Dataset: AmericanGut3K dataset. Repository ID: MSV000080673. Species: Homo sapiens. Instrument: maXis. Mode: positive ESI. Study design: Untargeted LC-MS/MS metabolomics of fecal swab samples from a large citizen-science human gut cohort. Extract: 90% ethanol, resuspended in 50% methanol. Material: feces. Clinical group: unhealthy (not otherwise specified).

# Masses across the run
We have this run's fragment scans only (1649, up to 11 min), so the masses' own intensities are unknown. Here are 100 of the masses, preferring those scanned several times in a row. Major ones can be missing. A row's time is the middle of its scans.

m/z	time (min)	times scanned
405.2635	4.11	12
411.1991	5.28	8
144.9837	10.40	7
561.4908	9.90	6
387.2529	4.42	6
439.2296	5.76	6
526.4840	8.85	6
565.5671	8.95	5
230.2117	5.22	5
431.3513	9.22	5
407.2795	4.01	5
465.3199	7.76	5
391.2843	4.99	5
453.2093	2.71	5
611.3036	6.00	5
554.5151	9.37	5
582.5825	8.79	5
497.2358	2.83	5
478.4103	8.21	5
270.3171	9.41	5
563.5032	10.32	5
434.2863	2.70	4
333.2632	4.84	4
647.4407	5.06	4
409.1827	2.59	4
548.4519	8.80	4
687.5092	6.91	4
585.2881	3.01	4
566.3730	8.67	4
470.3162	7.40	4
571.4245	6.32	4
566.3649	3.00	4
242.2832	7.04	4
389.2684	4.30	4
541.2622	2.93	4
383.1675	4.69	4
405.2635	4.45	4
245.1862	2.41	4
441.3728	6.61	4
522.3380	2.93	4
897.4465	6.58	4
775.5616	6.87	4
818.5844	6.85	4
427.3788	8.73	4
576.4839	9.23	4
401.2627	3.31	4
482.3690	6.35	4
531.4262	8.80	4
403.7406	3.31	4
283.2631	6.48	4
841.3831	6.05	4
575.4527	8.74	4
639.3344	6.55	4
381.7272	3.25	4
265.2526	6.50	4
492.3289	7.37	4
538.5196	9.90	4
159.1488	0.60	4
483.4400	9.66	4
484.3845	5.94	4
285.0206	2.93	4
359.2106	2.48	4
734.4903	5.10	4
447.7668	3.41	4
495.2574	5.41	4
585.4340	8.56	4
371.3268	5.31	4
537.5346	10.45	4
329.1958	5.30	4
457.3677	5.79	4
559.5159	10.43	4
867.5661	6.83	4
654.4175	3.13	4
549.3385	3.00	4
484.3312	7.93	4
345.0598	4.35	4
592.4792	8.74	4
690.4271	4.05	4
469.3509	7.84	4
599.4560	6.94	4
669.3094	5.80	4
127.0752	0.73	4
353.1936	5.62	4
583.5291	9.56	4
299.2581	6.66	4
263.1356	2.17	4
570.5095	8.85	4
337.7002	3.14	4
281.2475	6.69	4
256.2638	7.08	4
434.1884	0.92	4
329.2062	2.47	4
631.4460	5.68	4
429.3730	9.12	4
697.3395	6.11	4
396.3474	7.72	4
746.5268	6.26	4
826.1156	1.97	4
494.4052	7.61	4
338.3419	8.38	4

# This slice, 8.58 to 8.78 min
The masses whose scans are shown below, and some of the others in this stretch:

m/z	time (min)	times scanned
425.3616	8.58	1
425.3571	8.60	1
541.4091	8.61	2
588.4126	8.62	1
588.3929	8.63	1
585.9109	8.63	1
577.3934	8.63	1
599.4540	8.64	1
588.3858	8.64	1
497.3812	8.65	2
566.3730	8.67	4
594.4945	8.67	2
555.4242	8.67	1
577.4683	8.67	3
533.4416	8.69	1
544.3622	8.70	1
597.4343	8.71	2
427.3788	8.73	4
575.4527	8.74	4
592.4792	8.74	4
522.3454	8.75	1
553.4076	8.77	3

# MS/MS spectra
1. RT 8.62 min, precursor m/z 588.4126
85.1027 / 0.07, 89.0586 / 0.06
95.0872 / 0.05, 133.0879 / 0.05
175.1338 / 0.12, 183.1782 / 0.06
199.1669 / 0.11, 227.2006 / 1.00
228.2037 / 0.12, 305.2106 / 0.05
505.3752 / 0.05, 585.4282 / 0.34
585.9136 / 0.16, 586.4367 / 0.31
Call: Best ion formula, uncertain: C31H58NO9+. This scan alone may not settle the call. (p = 0.74).
Peaks: 505.3752 = C27H53O8+; 305.2106 = C19H29O3+; 227.2006 = C14H27O2+; 175.1338 = C9H19O3+

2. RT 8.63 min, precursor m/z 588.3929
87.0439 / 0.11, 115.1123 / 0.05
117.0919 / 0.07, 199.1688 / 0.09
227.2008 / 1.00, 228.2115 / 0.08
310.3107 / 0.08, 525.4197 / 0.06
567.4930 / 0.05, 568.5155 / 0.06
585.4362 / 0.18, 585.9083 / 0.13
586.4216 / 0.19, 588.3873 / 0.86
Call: Small ions: 117.0919 C6H13O2+, 115.1123 C7H15O+, 87.0439 C4H7O2+.

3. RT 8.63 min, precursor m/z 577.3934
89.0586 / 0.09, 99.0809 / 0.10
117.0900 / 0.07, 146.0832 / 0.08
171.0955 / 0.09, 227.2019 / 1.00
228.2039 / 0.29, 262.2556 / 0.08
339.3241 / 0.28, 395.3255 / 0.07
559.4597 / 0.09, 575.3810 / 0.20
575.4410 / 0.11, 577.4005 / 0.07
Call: Best ion formula, uncertain: C30H57O10+. This scan alone may not settle the call.

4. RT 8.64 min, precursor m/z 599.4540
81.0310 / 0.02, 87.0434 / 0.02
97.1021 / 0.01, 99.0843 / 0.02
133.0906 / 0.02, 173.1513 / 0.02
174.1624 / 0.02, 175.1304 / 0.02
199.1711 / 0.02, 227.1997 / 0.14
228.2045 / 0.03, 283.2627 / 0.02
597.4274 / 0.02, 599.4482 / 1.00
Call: Best ion formula, uncertain: C34H63O8+. This scan alone may not settle the call. (p = 0.77).
Peaks: 599.4482 = C34H63O8+ precursor; 283.2627 = C18H35O2+; 227.1997 = C14H27O2+; 97.1021 = C7H13+; 87.0434 = C4H7O2+

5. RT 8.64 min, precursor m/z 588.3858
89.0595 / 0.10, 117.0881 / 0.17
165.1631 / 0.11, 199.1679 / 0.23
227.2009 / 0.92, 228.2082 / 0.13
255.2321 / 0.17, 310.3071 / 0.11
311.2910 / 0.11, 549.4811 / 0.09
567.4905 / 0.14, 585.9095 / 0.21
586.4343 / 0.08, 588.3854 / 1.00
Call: Small ions: 165.1631 C12H21+, 89.0595 C4H9O2+.

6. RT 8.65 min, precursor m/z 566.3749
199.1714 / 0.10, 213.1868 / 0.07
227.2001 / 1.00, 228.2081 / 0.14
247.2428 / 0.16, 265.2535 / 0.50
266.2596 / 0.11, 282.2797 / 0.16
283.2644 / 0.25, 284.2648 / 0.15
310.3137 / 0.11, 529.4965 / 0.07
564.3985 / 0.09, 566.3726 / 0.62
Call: Unknown.

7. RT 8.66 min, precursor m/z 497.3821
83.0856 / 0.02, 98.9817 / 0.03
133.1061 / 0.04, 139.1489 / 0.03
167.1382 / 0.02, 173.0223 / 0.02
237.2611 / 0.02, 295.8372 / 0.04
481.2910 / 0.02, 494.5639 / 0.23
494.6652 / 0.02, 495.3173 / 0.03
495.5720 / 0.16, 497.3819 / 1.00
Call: Small ions: 139.1489 C10H19+, 83.0856 C6H11+.

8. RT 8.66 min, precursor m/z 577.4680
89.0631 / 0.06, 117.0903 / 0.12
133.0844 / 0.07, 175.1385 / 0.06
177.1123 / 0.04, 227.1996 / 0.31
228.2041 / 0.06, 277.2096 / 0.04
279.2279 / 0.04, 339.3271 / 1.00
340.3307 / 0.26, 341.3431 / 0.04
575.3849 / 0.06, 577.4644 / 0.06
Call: Best ion formula, uncertain: C32H65O8+. This scan alone may not settle the call. (p = 0.81).
Peaks: 577.4644 = C32H65O8+ precursor; 339.3271 = C22H43O2+; 227.1996 = C14H27O2+; 117.0903 = C6H13O2+
Possible structures for C32H64O8 [M+H]+ (probability): CCCCCCCCCCCCCCCCCC(=O)OCCCCOCCOCCOCCOCCOCCO (0.10); CCCCCCCCC=CCCCCCCCCOCCOCCOCCOCCOCCOCCOCCO (0.03); not listed (0.87)

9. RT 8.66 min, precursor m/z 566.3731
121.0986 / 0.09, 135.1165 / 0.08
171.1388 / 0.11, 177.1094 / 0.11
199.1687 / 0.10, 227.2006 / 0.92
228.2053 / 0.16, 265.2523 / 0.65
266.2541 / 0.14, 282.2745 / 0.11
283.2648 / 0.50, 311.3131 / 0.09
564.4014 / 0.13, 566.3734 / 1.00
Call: Small ions: 171.1388 C10H19O2+, 135.1165 C10H15+.

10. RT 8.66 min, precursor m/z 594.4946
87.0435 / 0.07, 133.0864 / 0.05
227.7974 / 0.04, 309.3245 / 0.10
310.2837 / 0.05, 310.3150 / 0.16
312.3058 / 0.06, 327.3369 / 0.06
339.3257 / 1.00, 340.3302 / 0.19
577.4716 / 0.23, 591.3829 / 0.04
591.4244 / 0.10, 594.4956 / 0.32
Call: Best ion formula, uncertain: C32H68NO8+. Another ion of the same compound would help confirm this. Some main peaks are unassigned, so the spectrum may be mixed.

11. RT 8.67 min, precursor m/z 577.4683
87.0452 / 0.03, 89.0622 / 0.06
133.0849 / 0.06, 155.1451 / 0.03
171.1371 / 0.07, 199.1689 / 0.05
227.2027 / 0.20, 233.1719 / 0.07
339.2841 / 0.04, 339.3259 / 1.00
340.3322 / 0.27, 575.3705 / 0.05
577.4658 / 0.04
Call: Best ion formula, uncertain: C32H65O8+. This scan alone may not settle the call. (p = 0.81).
Peaks: 577.4658 = C32H65O8+ precursor; 339.3259 = C22H43O2+; 199.1689 = C12H23O2+; 171.1371 = C10H19O2+
Possible structures for C32H64O8 [M+H]+ (probability): CCCCCCCCCCCCCCCCCC(=O)OCCCCOCCOCCOCCOCCOCCO (0.10); CCCCCCCCC=CCCCCCCCCOCCOCCOCCOCCOCCOCCOCCO (0.03); not listed (0.87)

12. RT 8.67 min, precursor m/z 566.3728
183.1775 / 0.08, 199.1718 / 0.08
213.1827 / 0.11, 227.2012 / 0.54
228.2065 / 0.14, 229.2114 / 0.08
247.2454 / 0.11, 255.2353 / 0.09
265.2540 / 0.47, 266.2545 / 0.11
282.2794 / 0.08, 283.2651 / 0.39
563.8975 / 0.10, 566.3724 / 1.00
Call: Not annotated.

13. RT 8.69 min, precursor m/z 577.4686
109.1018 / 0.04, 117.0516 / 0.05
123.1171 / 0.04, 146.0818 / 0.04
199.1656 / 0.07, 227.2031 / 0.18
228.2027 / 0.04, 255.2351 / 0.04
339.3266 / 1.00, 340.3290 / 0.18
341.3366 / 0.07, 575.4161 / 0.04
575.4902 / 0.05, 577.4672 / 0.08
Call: Best ion formula, uncertain: C32H65O8+. This scan alone may not settle the call. (p = 0.78).
Peaks: 577.4672 = C32H65O8+ precursor; 339.3266 = C22H43O2+; 109.1018 = C8H13+
Possible structures for C32H64O8 [M+H]+ (probability): CCCCCCCCCCCCCCCCCC(=O)OCCCCOCCOCCOCCOCCOCCO (0.14); CCCCCCCCC=CCCCCCCCCOCCOCCOCCOCCOCCOCCOCCO (0.04); not listed (0.82)

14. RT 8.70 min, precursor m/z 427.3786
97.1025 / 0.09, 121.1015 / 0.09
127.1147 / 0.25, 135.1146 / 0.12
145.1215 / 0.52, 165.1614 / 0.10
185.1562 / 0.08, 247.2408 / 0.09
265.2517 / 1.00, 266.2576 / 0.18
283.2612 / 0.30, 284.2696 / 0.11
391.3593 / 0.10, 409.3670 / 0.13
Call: The ion is C26H51O4+. This scan alone may not settle the call. (p = 0.91).
Peaks: 409.3670 = C26H49O3+; 283.2612 = C18H35O2+; 265.2517 = C18H33O+; 145.1215 = C8H17O2+; 121.1015 = C9H13+

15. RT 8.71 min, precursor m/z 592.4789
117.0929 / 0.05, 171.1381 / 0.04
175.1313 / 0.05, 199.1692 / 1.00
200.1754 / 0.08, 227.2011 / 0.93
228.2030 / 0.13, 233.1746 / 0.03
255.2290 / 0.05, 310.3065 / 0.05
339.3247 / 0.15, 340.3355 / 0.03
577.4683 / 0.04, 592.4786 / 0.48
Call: Best ion formula, uncertain: C32H66NO8+. Another ion of the same compound would help confirm this. (p = 0.85).
Peaks: 592.4786 = C32H66NO8+ precursor; 339.3247 = C22H43O2+; 227.2011 = C14H27O2+; 199.1692 = C12H23O2+; 171.1381 = C10H19O2+

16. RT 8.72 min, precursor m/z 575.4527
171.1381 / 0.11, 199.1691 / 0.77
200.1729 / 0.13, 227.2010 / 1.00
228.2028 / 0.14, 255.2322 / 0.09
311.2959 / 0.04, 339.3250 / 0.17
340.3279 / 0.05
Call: Likely CCCCCCCCCCCC(=O)OCCOCCOCCOCCOCCOC(=O)CCCCCCCCC or a close isomer (C32H62O8, [M+H]+). (p = 0.71). Class: Glycerolipids.
Peaks: 339.3250 = C22H43O2+; 311.2959 = C20H39O2+; 255.2322 = C16H31O2+; 227.2010 = C14H27O2+; 199.1691 = C12H23O2+; 171.1381 = C10H19O2+

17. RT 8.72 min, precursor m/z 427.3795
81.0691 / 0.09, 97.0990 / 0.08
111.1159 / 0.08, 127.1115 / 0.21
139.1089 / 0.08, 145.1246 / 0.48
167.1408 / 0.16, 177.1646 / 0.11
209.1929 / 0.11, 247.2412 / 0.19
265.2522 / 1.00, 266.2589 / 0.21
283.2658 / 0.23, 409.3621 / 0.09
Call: The ion is C26H51O4+. This scan alone may not settle the call. (p = 0.91).
Peaks: 265.2522 = C18H33O+; 177.1646 = C13H21+; 127.1115 = C8H15O+; 111.1159 = C8H15+; 81.0691 = C6H9+

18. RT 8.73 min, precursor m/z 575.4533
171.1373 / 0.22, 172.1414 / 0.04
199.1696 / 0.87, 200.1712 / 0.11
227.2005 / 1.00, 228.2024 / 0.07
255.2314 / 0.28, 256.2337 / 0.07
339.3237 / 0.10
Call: Best ion formula, uncertain: C32H63O8+. (p = 0.64).
Peaks: 339.3237 = C22H43O2+; 255.2314 = C16H31O2+; 227.2005 = C14H27O2+; 199.1696 = C12H23O2+; 171.1373 = C10H19O2+
Possible structures for C32H62O8 [M+H]+ (probability): CCCCCCCCCCCCCC(=O)OCCOCCOCCOCCOCCOC(=O)CCCCCCC (in silico) (0.16); not listed (0.84)

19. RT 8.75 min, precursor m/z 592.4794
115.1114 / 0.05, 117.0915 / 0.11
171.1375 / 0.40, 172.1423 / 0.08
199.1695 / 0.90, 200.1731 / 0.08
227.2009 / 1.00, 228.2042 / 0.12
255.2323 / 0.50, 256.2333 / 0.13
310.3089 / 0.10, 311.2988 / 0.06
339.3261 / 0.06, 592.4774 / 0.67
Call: Appears at about the same time as scan 16, and together they fit one molecule, C32H62O8, as [M+H]+ there and [M+NH4]+ here. So this ion is probably C32H66NO8+.
Peaks: 592.4774 = C32H66NO8+ precursor; 339.3261 = C22H43O2+; 310.3089 = C20H40NO+; 255.2323 = C16H31O2+; 227.2009 = C14H27O2+; 199.1695 = C12H23O2+; 171.1375 = C10H19O2+; 117.0915 = C6H13O2+; 115.1114 = C7H15O+

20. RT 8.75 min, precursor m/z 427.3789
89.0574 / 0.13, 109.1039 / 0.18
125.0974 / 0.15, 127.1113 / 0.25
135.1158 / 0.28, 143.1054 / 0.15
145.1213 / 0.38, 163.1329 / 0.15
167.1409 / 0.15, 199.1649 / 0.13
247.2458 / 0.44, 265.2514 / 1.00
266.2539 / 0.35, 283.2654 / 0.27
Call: Best ion formula, uncertain: C26H51O4+.

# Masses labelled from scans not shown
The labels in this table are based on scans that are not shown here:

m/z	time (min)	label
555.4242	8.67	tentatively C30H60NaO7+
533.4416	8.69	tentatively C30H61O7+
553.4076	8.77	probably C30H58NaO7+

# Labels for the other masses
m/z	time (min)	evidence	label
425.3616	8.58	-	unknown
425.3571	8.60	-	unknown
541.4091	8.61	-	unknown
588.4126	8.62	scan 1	tentatively C31H58NO9+
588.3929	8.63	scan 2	unknown
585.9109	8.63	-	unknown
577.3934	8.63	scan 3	tentatively C30H57O10+
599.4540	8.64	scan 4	tentatively C34H63O8+
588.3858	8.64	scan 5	unknown
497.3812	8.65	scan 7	unknown
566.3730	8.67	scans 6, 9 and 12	unknown
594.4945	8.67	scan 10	tentatively C32H68NO8+ (the spectrum may be mixed)
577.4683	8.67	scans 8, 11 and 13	tentatively C32H65O8+
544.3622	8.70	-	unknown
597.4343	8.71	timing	probably [M+Na]+ of the molecule that gives 575.4527 (C32H62O8), usually a lab contaminant
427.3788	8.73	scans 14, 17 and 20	probably C26H51O4+
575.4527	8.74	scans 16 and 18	likely CCCCCCCCCCCC(=O)OCCOCCOCCOCCOCCOC(=O)CCCCCCCCC or an isomer, C32H62O8 [M+H]+, usually a lab contaminant
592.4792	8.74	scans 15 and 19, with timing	probably [M+NH4]+ of the molecule that gives 575.4527 (C32H62O8), usually a lab contaminant
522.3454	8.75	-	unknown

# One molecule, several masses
- At 8.74 min, 3 masses probably come from one molecule, likely CCCCCCCCCCCC(=O)OCCOCCOCCOCCOCCOC(=O)CCCCCCCCC or an isomer (C32H62O8), usually a lab contaminant: 575.4527 [M+H]+, 597.4343 [M+Na]+ and 592.4792 [M+NH4]+.